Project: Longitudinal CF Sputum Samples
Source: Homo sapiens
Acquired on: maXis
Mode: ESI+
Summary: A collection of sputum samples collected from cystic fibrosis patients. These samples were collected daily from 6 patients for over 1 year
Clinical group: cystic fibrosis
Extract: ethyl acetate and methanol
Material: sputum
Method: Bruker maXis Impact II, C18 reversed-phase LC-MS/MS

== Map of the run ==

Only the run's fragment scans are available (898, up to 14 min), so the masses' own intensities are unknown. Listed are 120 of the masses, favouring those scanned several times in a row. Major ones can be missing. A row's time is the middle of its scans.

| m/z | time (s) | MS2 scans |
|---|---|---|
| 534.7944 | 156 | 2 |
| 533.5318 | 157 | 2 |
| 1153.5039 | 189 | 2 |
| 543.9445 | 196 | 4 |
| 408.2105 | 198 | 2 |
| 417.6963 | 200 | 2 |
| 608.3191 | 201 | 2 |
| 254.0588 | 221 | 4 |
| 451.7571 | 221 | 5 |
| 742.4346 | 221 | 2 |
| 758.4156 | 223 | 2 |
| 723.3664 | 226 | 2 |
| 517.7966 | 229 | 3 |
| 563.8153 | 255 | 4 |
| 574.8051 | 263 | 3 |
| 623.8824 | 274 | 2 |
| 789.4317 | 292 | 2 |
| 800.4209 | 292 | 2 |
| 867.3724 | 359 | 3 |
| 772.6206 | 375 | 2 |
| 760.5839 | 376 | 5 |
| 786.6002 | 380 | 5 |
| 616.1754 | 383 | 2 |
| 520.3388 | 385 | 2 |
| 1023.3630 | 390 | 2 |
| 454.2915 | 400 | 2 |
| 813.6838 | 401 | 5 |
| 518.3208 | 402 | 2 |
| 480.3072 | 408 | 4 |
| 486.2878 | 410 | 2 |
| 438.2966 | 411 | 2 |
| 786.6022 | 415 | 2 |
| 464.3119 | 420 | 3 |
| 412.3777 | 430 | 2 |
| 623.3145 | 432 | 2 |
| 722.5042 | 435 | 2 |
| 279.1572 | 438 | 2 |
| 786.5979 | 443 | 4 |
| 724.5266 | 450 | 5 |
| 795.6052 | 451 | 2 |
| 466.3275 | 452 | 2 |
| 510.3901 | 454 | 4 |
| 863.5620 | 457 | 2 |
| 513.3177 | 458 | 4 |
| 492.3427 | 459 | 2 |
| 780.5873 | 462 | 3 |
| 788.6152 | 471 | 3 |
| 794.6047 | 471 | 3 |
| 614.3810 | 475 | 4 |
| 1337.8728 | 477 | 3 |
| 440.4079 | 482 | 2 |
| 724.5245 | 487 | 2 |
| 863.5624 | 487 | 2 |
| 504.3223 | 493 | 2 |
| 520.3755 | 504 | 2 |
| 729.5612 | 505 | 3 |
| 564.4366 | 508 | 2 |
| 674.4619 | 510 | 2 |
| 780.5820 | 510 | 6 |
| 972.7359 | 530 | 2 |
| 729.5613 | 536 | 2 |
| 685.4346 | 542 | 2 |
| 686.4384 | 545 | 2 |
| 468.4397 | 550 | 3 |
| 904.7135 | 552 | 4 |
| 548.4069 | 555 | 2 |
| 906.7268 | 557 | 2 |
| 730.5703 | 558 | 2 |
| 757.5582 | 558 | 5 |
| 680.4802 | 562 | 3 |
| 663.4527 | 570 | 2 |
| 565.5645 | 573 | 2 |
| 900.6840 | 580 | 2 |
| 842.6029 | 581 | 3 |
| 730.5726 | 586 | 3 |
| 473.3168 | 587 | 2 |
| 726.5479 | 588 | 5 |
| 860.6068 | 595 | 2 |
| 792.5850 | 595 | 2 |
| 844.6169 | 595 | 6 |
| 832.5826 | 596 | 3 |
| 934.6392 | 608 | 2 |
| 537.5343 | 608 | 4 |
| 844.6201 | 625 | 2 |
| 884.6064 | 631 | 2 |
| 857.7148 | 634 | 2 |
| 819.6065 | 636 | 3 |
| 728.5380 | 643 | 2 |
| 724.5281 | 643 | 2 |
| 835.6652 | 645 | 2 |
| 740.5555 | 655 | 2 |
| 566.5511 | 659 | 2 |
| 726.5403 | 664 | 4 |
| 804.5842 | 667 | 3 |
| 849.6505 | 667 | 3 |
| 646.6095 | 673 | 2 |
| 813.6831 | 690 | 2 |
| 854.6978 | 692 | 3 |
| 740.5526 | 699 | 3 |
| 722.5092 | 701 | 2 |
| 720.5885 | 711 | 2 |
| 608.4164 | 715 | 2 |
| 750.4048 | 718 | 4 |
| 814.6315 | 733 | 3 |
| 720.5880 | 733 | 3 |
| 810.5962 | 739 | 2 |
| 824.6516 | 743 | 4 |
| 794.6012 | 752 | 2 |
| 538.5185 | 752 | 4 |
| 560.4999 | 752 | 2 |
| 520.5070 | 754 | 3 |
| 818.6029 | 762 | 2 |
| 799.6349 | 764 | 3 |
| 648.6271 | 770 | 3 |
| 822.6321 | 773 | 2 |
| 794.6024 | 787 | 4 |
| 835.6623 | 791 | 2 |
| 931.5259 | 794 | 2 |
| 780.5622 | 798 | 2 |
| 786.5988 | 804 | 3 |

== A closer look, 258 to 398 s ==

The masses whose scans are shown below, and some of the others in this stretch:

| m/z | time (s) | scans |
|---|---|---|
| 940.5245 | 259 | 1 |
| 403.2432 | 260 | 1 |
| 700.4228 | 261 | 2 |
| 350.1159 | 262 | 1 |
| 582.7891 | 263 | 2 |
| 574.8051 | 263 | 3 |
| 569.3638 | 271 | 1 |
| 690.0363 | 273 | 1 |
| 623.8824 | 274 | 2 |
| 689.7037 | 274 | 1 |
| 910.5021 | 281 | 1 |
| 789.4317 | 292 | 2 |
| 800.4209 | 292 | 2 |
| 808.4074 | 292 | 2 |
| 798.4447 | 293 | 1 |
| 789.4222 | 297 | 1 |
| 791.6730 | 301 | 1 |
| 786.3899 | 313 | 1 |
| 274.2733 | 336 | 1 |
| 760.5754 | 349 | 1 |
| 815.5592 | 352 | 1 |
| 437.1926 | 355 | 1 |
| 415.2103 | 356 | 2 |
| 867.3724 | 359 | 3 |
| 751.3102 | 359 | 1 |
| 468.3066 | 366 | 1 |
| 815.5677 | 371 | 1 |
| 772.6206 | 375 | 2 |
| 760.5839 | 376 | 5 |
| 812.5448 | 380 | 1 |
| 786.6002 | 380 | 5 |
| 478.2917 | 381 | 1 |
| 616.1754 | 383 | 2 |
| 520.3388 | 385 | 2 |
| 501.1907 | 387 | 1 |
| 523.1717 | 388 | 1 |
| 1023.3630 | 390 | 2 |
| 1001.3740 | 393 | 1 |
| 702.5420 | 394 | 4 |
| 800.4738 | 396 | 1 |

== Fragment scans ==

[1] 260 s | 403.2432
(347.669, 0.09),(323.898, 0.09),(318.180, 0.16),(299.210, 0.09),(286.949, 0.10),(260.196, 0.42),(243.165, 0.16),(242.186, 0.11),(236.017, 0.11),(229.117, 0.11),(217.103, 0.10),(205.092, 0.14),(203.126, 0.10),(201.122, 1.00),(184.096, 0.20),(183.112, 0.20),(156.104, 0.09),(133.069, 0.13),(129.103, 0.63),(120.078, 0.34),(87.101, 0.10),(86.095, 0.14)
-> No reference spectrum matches. No formula scored well. Small ions: 86.095 C5H12N+.

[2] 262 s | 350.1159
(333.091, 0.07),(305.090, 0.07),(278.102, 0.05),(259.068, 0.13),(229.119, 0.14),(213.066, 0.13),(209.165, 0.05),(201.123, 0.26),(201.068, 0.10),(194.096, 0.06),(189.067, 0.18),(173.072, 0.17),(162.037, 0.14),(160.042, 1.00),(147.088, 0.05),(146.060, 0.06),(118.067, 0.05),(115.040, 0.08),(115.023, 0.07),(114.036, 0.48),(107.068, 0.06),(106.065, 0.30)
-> [M+H]+ of C16H19N3O4S; probably Ampicillin, CC1(C)SC2C(NC(=O)C(N)c3ccccc3)C(=O)N2C1C(=O)O or a near isomer. Estimated probability 0.86. Class: Lactams.
Peaks: m/z 106.065 C7H8N+; m/z 114.036 C5H8NS+; m/z 118.067 C5H12NS+; m/z 146.060 C9H8NO+; m/z 160.042 C6H10NO2S+ (loss of C10H10N2O2); m/z 162.037 C9H8NS+ (loss of C7H12N2O4); m/z 173.072 C7H13N2OS+ (loss of C9H7NO3); m/z 189.067 C7H13N2O2S+ (loss of C9H7NO2); m/z 201.068 C8H13N2O2S+ (loss of C8H7NO2); m/z 213.066 C12H9N2O2+ (loss of C4H11NO2S); m/z 229.119 C10H17N2O4+ (loss of C6H3NS); m/z 259.068 C13H11N2O4+ (loss of C3H9NS); m/z 333.091 C16H17N2O4S+ (loss of NH3)

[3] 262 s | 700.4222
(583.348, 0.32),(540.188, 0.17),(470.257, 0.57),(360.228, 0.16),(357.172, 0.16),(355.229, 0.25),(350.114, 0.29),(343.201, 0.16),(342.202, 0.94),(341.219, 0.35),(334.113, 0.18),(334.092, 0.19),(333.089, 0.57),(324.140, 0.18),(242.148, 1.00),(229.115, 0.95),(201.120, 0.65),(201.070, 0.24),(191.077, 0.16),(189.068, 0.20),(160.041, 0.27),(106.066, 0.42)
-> The ion is C32H58N7O10+. Estimated probability 0.96. Class: Carboxylic acids and derivatives.
Peaks: m/z 189.068 C15H9+; m/z 191.077 C5H11N4O4+; m/z 229.115 C5H17N4O6+; m/z 242.148 C11H20N3O3+; m/z 343.201 C20H27N2O3+

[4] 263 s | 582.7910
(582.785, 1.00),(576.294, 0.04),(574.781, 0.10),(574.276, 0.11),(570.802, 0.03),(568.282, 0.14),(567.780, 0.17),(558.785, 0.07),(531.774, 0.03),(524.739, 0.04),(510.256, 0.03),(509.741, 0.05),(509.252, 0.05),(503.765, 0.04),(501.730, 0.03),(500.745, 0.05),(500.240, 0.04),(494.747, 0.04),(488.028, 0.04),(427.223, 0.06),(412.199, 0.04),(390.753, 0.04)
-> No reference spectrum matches. No formula scored well.

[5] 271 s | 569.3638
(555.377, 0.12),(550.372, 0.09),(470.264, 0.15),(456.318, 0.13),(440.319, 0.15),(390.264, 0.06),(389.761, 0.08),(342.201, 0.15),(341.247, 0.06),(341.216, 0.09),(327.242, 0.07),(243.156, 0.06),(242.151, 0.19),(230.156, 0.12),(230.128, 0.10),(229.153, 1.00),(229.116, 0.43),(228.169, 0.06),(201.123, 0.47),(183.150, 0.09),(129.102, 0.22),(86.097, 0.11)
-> Ion C27H49N6O7+, likely [M+H]+ of C27H48N6O7; structure open. Estimated probability 0.85. Class: Polypeptides. This scan alone may not settle the call.
Peaks: m/z 86.097 C5H12N+; m/z 129.102 C6H13N2O+; m/z 183.150 C10H19N2O+; m/z 201.123 C9H17N2O3+; m/z 229.153 C11H21N2O3+; m/z 230.128 C13H16N3O+; m/z 327.242 C21H31N2O+; m/z 342.201 C16H28N3O5+; m/z 456.318 C22H42N5O5+ (loss of C5H7NO2)

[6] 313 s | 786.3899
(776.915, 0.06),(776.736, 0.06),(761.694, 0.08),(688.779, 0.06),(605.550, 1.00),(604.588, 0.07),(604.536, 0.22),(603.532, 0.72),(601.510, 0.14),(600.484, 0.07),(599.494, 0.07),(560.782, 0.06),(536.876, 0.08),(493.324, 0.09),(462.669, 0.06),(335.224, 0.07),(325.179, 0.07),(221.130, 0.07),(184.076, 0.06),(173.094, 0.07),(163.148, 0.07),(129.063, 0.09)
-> Best ion formula, uncertain: C43H53N7NaO6+. Another ion of the same compound would help confirm this. Much of the strong signal is not assigned to this ion.

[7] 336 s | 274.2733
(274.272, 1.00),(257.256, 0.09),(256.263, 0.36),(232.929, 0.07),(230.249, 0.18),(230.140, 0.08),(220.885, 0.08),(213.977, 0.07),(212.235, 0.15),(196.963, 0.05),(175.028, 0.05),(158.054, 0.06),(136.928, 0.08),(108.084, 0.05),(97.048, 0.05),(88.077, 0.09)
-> Ion C16H36NO2+, likely [M+H]+ of C16H35NO2; structure open. Estimated probability 0.86.
Peaks: m/z 88.077 C4H10NO+ (loss of C12H26O); m/z 212.235 C14H30N+ (loss of C2H6O2); m/z 230.249 C14H32NO+ (loss of C2H4O); m/z 256.263 C16H34NO+ (loss of H2O); m/z 274.272 precursor
Chance of each structure for C16H35NO2 [M+H]+: Lauryldiethanolamine, CCCCCCCCCCCCN(CCO)CCO 0.28; other 0.72

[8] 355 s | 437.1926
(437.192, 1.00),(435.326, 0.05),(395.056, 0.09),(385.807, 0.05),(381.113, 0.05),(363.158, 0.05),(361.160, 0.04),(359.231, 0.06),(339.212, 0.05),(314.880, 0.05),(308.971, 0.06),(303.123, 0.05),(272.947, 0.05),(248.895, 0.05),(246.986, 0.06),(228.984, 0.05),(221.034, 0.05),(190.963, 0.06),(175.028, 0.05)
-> Best ion formula, uncertain: C24H30NaO6+. Another ion of the same compound would help confirm this.

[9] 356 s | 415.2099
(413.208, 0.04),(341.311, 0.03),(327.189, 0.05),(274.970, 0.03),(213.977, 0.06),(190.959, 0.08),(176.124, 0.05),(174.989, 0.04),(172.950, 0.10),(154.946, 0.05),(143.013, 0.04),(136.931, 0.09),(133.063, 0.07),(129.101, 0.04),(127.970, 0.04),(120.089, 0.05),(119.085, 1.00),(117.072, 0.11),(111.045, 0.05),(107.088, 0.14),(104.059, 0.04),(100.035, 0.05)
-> Ion C22H32NaO6+, likely [M+Na]+ of C22H32O6; structure open. Estimated probability 0.71.
Peaks: m/z 111.045 C6H7O2+; m/z 119.085 C9H11+; m/z 133.063 C7H10NaO+

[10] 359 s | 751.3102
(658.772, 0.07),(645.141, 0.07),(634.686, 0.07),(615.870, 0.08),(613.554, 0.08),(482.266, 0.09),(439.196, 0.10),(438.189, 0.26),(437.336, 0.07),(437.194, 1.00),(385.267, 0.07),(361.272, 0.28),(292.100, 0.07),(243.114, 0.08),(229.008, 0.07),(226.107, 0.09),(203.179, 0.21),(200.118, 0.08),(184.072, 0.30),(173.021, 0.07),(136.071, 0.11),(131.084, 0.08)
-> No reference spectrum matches. No formula scored well.

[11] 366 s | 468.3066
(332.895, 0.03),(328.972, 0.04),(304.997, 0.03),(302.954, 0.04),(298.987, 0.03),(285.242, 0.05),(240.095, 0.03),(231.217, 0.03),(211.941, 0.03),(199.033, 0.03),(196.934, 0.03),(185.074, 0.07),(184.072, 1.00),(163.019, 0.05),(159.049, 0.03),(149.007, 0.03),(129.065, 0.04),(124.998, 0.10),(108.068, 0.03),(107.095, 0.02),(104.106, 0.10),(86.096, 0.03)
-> [M+H]+ of LPC 14:0, C22H46NO7P (rule-based lipid annotation). The spectrum gives chain length, not branching or attachment site.
Peaks: m/z 104.106 C5H14NO+; m/z 124.998 C2H6O4P+; m/z 285.242 C17H33O3+ (loss of C5H14NO4P)

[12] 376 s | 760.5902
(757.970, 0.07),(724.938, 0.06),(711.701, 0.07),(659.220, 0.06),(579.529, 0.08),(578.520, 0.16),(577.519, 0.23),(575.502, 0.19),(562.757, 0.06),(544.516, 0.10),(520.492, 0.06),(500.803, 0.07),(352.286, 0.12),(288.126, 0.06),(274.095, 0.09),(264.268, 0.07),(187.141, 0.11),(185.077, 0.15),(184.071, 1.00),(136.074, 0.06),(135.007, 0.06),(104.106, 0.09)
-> Likely the lipid PC 34:1 (C42H82NO8P, [M+H]+). This scan alone may not settle the call. Estimated probability 0.88.
Peaks: m/z 104.106 C5H14NO+; m/z 136.074 C8H10NO+; m/z 264.268 C18H34N+; m/z 352.286 C21H38NO3+; m/z 575.502 C37H67O4+; m/z 577.519 C37H69O4+ (loss of C5H14NO4P)

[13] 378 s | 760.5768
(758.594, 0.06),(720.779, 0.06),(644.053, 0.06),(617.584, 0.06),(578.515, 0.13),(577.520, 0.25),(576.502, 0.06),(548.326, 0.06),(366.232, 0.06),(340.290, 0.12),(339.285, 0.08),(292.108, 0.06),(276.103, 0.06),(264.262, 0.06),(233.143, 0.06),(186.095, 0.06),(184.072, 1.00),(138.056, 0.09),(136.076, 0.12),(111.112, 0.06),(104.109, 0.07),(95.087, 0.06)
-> Likely the lipid PC 34:1 (C42H82NO8P, [M+H]+). This scan alone may not settle the call. Estimated probability 0.80.
Peaks: m/z 136.076 C8H10NO+; m/z 138.056 C7H8NO2+; m/z 292.108 C15H19NO3P+; m/z 577.520 C37H69O4+ (loss of C5H14NO4P); m/z 578.515 C36H68NO4+ (loss of C6H15O4P); m/z 617.584 C41H77O3+ (loss of CH6NO5P)

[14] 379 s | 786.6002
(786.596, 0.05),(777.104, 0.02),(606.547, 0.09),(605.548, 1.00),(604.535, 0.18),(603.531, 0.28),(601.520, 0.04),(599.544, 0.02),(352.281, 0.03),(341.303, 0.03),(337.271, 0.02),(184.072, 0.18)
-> Best ion formula, uncertain: C44H85NO8P+. This scan alone may not settle the call. Estimated probability 0.75.
Peaks: m/z 603.531 C39H71O4+ (loss of C5H14NO4P); m/z 605.548 C39H73O4+ (loss of C5H12NO4P); m/z 606.547 C38H72NO4+ (loss of C6H13O4P); m/z 786.596 precursor

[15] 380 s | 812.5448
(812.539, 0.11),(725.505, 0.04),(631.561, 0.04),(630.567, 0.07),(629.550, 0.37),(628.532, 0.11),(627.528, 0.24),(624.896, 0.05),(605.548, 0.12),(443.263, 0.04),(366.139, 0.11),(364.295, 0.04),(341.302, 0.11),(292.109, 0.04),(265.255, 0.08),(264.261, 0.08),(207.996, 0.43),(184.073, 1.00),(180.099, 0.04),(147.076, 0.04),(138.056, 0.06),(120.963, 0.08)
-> A weak lead: PS 38:4, C44H78NO10P, [M+H]+. Estimated probability 0.59.
Peaks: m/z 138.056 C7H8NO2+; m/z 292.109 C15H19NO3P+; m/z 341.302 C21H41O3+; m/z 364.295 C19H43NO3P+; m/z 605.548 C39H73O4+; m/z 629.550 C41H73O4+ (loss of C3H6NO6P); m/z 812.539 precursor

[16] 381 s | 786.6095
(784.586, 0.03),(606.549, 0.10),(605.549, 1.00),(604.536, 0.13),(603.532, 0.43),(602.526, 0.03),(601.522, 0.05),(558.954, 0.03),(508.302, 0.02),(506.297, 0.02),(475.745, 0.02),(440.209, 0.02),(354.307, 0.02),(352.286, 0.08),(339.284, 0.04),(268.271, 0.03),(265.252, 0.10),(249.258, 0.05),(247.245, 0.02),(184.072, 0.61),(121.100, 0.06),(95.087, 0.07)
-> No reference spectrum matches. No formula scored well. Mass differences fit C6H12O6 to 606.549. Small ions: 95.087 C7H11+.

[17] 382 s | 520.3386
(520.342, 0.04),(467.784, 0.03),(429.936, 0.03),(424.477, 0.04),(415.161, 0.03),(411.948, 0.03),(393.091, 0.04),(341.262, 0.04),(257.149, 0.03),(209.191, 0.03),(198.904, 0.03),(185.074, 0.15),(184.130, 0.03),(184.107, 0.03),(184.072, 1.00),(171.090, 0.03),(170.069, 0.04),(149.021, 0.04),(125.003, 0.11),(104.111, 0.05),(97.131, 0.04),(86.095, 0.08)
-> A weak lead: LPC 18:2, C26H50NO7P, [M+H]+. This scan alone may not settle the call. Estimated probability 0.59.
Peaks: m/z 86.095 C5H12N+; m/z 520.342 precursor

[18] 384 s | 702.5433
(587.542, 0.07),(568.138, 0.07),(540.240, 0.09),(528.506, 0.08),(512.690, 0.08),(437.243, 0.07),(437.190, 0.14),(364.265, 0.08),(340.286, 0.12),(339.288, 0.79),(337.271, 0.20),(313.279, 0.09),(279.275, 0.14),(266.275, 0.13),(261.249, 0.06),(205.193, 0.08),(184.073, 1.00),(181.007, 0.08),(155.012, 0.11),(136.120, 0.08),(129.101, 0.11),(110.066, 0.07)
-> Best ion formula, uncertain: C39H77NO7P+. Estimated probability 0.58. Class: Glycerophospholipids.
Peaks: m/z 205.193 C15H25+; m/z 337.271 C21H37O3+; m/z 339.288 C21H39O3+; m/z 340.286 C20H38NO3+; m/z 364.265 C25H34NO+

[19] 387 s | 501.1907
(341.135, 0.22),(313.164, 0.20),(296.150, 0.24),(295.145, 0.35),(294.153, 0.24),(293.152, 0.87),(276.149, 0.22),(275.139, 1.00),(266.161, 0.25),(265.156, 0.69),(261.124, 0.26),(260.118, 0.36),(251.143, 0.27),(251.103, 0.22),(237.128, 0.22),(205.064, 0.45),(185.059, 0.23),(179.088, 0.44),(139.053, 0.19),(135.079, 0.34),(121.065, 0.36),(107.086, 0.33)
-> The ion is C25H32F3O5S+. Estimated probability 1.00. Class: Steroids and steroid derivatives.
Peaks: m/z 135.079 C9H11O+; m/z 251.103 C15H14F3+; m/z 265.156 C19H21O+; m/z 295.145 C23H19+

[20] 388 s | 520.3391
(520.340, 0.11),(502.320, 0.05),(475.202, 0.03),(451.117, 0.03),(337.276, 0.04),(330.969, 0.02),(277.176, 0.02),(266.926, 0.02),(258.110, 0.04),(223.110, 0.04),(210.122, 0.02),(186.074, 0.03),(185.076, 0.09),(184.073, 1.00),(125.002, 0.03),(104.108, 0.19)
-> LPC 18:2, C26H50NO7P, [M+H]+; lysophosphatidylcholine by its class-specific fragments.
Peaks: m/z 104.108 C5H14NO+; m/z 520.340 precursor

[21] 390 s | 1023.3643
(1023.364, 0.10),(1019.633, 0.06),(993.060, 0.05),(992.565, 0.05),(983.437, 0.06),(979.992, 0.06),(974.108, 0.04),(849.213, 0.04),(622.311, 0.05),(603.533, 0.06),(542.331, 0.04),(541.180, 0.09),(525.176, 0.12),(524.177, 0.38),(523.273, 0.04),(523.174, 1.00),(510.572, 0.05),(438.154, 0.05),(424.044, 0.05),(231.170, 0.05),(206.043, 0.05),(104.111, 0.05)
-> Best ion formula, uncertain: C50H62F6NaO10S2+. Another ion of the same compound would help confirm this. Much of the strong signal is not assigned to this ion.

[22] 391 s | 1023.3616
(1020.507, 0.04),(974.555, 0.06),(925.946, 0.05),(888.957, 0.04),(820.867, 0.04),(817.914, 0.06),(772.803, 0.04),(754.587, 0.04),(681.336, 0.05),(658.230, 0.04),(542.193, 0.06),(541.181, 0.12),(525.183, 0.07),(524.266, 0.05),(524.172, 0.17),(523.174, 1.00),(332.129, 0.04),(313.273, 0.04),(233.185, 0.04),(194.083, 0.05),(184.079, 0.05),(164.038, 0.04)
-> Best ion formula, uncertain: C50H62F6NaO10S2+. Another ion of the same compound would help confirm this. Much of the strong signal is not assigned to this ion.

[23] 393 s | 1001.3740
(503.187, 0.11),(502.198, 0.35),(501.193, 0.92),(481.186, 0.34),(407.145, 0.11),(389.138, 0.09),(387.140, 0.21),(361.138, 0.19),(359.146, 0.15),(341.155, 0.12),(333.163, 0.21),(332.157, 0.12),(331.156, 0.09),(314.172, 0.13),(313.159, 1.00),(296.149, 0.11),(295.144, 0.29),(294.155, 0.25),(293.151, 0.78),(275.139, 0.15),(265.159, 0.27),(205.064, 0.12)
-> Best ion formula, uncertain: C50H63F6O10S2+. Estimated probability 0.82.

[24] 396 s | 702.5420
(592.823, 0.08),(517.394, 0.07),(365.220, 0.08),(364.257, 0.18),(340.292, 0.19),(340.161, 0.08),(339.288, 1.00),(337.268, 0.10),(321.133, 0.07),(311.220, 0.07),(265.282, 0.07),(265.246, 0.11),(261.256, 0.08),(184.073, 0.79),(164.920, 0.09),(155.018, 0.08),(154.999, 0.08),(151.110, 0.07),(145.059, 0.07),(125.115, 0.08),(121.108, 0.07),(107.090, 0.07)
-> Best ion formula, uncertain: C39H77NO7P+. Estimated probability 0.83.
Peaks: m/z 151.110 C10H15O+; m/z 261.256 C19H33+; m/z 311.220 C18H31O4+; m/z 339.288 C21H39O3+; m/z 364.257 C18H39NO4P+

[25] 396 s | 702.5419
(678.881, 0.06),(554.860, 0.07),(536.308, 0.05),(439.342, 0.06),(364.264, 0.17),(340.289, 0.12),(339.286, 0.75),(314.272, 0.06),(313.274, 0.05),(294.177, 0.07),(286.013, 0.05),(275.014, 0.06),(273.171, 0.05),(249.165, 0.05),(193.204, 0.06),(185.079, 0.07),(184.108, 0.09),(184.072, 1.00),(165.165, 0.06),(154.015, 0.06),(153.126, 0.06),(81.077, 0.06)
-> Best ion formula, uncertain: C39H77NO7P+. Estimated probability 0.83.
Peaks: m/z 153.126 C10H17O+; m/z 184.108 C6H19NO3P+; m/z 185.079 C9H13O4+; m/z 249.165 C19H21+; m/z 313.274 C19H37O3+; m/z 339.286 C21H39O3+

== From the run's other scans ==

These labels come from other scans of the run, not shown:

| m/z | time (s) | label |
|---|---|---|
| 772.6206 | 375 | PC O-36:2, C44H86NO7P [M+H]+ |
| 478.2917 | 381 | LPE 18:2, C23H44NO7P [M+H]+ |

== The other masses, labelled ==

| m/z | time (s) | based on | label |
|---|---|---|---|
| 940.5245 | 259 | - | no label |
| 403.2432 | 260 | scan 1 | no label |
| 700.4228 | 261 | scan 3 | C32H58N7O10+ |
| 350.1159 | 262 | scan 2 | likely Ampicillin or an isomer, C16H19N3O4S [M+H]+ |
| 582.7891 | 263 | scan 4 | no label |
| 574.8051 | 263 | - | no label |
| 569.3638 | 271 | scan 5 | probably C27H48N6O7 [M+H]+ |
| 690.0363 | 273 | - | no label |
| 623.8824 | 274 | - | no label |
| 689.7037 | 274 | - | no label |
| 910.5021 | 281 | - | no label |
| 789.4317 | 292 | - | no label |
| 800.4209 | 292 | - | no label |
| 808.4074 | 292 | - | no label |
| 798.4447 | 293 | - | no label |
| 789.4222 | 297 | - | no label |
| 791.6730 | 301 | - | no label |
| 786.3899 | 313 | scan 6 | tentatively C43H53N7NaO6+ (the spectrum may be mixed) |
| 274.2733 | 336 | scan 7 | probably C16H35NO2 [M+H]+ |
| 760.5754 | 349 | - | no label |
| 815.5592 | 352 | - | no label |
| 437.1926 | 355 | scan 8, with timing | tentatively C24H30NaO6+, though it may just be [M+2Na-H]+ of the molecule that gives 415.2103 (C22H32O6) |
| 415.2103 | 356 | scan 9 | probably C22H32O6 [M+Na]+ |
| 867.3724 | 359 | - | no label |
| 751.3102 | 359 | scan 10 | no label |
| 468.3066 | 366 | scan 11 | LPC 14:0, C22H46NO7P [M+H]+ |
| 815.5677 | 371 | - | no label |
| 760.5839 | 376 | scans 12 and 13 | likely PC 34:1, C42H82NO8P [M+H]+ |
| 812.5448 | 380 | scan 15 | tentatively PS 38:4, C44H78NO10P [M+H]+ |
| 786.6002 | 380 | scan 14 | tentatively C44H85NO8P+ |
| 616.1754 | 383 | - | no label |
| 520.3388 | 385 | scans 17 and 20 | LPC 18:2, C26H50NO7P [M+H]+ |
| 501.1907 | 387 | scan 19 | C25H32F3O5S+ |
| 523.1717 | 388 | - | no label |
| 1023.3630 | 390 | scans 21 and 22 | tentatively C50H62F6NaO10S2+ (the spectrum may be mixed) |
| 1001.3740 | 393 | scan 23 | tentatively C50H63F6O10S2+ |
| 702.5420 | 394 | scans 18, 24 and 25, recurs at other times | tentatively C39H77NO7P+ (perhaps background, or a peak's tail) |
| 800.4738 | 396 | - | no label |